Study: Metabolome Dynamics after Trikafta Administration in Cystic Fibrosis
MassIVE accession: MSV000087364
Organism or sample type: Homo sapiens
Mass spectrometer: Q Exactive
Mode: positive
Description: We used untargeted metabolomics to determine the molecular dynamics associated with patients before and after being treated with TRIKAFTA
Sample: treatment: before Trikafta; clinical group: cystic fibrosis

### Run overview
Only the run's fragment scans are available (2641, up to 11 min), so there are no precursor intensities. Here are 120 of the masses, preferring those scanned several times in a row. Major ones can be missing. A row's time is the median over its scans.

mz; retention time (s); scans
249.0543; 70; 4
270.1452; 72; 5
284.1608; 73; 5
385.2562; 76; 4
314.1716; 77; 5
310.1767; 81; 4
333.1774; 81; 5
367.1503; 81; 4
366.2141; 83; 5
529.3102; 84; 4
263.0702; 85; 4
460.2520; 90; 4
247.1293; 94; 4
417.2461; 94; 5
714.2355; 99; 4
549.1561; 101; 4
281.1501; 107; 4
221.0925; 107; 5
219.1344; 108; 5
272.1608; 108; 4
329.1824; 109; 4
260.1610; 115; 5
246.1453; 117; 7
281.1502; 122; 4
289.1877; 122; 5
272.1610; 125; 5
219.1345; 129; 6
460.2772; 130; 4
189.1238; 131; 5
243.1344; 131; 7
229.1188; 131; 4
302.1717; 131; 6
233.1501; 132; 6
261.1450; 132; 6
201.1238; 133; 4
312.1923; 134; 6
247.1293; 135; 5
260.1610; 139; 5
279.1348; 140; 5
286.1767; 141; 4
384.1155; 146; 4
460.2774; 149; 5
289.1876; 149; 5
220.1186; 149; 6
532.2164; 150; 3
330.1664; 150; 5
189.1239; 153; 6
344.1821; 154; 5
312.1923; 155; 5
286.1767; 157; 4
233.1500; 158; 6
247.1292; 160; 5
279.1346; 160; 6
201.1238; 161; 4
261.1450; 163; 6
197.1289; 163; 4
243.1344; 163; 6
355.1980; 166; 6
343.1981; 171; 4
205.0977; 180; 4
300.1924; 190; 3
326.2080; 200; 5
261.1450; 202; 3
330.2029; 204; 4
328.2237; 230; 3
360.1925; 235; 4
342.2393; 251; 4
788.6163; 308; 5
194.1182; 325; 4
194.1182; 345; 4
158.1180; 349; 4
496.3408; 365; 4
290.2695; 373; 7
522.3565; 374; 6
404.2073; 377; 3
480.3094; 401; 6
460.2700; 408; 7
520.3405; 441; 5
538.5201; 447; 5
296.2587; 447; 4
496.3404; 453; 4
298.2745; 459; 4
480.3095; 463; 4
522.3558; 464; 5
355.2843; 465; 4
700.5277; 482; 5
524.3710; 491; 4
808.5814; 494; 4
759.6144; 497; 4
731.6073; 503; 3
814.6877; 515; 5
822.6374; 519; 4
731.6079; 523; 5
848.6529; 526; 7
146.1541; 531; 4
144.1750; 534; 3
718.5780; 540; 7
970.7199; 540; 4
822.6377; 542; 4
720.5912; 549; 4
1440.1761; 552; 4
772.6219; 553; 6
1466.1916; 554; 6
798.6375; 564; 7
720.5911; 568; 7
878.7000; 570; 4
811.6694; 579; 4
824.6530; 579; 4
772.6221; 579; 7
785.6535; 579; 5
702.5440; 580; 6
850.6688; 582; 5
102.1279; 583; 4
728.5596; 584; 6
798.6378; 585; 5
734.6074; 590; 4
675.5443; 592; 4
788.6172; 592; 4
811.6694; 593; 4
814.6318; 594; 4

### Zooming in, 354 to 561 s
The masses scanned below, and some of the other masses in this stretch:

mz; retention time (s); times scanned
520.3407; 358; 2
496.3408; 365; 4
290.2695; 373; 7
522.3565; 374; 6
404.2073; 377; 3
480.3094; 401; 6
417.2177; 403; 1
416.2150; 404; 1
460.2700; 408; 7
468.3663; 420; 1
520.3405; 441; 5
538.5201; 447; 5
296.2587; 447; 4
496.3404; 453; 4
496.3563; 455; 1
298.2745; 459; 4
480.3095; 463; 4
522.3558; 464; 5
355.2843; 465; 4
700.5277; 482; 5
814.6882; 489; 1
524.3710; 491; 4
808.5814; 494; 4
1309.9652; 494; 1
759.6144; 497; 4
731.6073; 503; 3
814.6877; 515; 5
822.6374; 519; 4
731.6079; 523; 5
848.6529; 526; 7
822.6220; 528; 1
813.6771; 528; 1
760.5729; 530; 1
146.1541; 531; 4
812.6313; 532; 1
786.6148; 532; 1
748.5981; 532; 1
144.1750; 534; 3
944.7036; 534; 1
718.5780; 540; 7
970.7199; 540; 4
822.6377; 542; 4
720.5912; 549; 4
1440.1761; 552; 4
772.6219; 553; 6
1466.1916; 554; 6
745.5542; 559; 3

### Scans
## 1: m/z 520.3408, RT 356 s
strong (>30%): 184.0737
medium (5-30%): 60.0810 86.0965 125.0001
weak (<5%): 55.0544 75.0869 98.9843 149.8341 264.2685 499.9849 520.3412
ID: Likely formula C26H51NO7P ([M]+, ion C26H51NO7P+). Class: Glycerophospholipids.
Assigned peaks: 60.0810 C3H10N+; 86.0965 C5H12N+; 125.0001 C2H6O4P+; 184.0737 C5H15NO4P+; 520.3412 precursor

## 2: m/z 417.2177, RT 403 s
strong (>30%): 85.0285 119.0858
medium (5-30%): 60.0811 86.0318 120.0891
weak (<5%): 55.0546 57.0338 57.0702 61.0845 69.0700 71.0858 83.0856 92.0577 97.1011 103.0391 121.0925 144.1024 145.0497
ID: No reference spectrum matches. Candidate ion formulas, none certain: C26H29N2O3+, score 0.83. The first would be C26H28N2O3 as [M+H]+. If C26H29N2O3+: assigned ions: 119.0858 C9H11+, 85.0285 C4H5O2+, 60.0811 C3H10N+.

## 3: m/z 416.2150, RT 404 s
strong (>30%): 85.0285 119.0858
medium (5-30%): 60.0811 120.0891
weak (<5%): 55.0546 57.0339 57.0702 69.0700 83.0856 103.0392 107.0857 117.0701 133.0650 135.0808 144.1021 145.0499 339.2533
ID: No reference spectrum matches. Formula: undetermined. Small ions: 119.0858 C9H11+, 85.0285 C4H5O2+, 60.0811 C3H10N+.

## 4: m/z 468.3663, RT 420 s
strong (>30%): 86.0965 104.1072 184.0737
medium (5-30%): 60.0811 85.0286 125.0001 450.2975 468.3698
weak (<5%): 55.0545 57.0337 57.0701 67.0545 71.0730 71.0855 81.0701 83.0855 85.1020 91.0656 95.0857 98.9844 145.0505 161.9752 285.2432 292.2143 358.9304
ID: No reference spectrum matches. Formula: undetermined. Small ions: 104.1072 C5H14NO+, 86.0965 C5H12N+, 85.0286 C4H5O2+, 60.0811 C3H10N+.

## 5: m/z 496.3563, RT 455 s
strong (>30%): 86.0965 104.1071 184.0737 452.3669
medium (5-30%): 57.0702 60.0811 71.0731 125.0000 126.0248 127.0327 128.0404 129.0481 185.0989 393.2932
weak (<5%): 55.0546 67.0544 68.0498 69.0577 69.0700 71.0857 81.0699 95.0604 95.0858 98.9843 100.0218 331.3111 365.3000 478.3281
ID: Ion formula probably C28H51NO4P+.
Assigned peaks: 57.0702 C4H9+; 60.0811 C3H10N+; 86.0965 C5H12N+; 104.1071 C5H14NO+; 125.0000 C2H6O4P+; 184.0737 C5H15NO4P+

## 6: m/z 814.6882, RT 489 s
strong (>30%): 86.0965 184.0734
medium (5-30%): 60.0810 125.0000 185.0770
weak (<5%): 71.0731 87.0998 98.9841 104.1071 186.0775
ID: Lipid SM 42:2;O2 (C47H93N2O6P, [M+H]+); chains and positions are not fixed. What was isolated is the M+1 isotope of that ion.

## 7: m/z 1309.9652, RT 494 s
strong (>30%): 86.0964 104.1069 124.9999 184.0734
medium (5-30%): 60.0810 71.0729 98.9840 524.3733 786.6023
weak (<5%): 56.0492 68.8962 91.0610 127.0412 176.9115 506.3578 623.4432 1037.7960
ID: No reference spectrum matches. Formula: undetermined. Small ions: 104.1069 C5H14NO+, 86.0964 C5H12N+, 60.0810 C3H10N+.

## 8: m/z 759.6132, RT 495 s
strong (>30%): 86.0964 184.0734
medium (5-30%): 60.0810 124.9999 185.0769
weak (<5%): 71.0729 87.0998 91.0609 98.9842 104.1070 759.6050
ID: Ion formula probably C43H85NO7P+.

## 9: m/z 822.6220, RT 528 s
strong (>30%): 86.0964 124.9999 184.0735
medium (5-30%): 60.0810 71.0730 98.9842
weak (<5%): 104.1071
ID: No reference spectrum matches. Formula: undetermined. Small ions: 86.0964 C5H12N+, 60.0810 C3H10N+.

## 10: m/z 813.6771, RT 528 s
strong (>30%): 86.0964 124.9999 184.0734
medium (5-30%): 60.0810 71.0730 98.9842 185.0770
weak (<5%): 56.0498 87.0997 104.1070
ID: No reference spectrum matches. Formula: undetermined. Small ions: 86.0964 C5H12N+, 60.0810 C3H10N+.

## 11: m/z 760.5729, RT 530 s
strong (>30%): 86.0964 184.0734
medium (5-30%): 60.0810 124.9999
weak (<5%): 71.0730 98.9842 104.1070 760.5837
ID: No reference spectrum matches. Formula: undetermined. Small ions: 86.0964 C5H12N+, 60.0810 C3H10N+.

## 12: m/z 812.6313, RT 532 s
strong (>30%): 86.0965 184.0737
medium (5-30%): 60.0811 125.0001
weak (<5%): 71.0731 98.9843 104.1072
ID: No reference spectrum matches. Formula: undetermined. Small ions: 86.0965 C5H12N+, 60.0811 C3H10N+.

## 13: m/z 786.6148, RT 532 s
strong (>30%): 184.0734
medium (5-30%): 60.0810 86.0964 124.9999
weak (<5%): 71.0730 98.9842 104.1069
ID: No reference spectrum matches. Formula: undetermined. Small ions: 86.0964 C5H12N+, 60.0810 C3H10N+.

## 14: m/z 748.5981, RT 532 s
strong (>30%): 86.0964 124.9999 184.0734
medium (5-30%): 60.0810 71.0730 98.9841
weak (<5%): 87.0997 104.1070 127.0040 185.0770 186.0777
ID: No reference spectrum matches. Formula: undetermined. Small ions: 86.0964 C5H12N+, 60.0810 C3H10N+.

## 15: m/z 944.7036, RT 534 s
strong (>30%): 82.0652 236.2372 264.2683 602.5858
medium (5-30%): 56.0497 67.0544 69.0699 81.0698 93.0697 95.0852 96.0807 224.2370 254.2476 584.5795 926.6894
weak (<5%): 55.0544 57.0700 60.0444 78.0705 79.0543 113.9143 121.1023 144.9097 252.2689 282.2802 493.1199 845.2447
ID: A weak lead: Hex2Cer 40:2;O2, C52H97NO13, [M+H]+.
Assigned peaks: 55.0544 C4H7+; 56.0497 C3H6N+; 57.0700 C4H9+; 60.0444 C2H6NO+; 67.0544 C5H7+; 69.0699 C5H9+; 79.0543 C6H7+; 81.0698 C6H9+; 82.0652 C5H8N+; 93.0697 C7H9+; 95.0852 C7H11+; 96.0807 C6H10N+; 121.1023 C9H13+; 224.2370 C15H30N+; 236.2372 C16H30N+; 252.2689 C17H34N+; 254.2476 C16H32NO+; 264.2683 C18H34N+; 282.2802 C18H36NO+; 584.5795 C40H74NO+; 602.5858 C40H76NO2+

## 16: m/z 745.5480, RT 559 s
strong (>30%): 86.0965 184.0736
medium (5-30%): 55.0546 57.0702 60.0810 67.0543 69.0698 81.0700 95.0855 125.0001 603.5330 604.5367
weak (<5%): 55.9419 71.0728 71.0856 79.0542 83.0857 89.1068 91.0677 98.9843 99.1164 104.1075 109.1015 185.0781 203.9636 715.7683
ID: Ion formula probably C40H78N2O8P+.
Assigned peaks: 55.0546 C4H7+; 57.0702 C4H9+; 60.0810 C3H10N+; 67.0543 C5H7+; 69.0698 C5H9+; 71.0856 C5H11+; 79.0542 C6H7+; 81.0700 C6H9+; 86.0965 C5H12N+; 95.0855 C7H11+; 125.0001 C2H6O4P+; 184.0736 C5H15NO4P+

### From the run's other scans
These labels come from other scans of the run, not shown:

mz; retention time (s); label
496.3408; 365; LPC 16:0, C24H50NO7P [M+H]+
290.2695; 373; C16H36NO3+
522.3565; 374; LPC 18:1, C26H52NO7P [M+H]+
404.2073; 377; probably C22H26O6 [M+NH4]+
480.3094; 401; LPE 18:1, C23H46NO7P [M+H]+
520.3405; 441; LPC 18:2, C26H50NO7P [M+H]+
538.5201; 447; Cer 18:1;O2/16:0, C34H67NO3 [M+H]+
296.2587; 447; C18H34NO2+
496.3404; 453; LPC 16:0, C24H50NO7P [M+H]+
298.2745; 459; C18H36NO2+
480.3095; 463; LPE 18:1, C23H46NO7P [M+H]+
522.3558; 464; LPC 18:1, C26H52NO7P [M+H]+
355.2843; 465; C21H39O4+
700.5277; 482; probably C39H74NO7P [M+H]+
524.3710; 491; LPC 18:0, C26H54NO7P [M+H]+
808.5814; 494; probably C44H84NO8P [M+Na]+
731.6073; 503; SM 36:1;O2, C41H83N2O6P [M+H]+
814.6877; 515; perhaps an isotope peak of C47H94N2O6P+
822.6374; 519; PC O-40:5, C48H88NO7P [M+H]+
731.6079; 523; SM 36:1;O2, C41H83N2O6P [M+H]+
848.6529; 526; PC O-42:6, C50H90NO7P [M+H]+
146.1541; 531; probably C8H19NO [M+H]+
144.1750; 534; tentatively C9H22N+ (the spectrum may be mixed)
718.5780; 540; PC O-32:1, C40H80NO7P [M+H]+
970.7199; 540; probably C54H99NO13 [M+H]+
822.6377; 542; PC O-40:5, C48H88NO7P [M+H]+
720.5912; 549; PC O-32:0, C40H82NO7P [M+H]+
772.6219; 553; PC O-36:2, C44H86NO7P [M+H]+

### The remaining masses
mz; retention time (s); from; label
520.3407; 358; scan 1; probably C26H51NO7P [M]+
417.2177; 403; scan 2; unlabelled
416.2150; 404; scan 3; unlabelled
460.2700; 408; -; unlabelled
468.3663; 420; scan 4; unlabelled
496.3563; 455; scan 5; tentatively C28H51NO4P+
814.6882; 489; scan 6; perhaps an isotope peak of C47H94N2O6P+
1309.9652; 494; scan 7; unlabelled
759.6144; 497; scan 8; perhaps an isotope peak of C43H85NO7P+
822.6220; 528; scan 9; unlabelled
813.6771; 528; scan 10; unlabelled
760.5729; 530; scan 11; unlabelled
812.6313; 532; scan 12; unlabelled
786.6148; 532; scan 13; unlabelled
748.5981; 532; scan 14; unlabelled
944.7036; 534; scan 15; tentatively Hex2Cer 40:2;O2, C52H97NO13 [M+H]+
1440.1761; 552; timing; probably [2M+H]+ of the molecule that gives 720.5912 (PC O-32:0)
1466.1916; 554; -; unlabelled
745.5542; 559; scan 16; tentatively C40H78N2O8P+

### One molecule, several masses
- At 549 s, 2 masses probably come from one molecule, PC O-32:0 (C40H82NO7P): 720.5912 [M+H]+ and 1440.1761 [2M+H]+.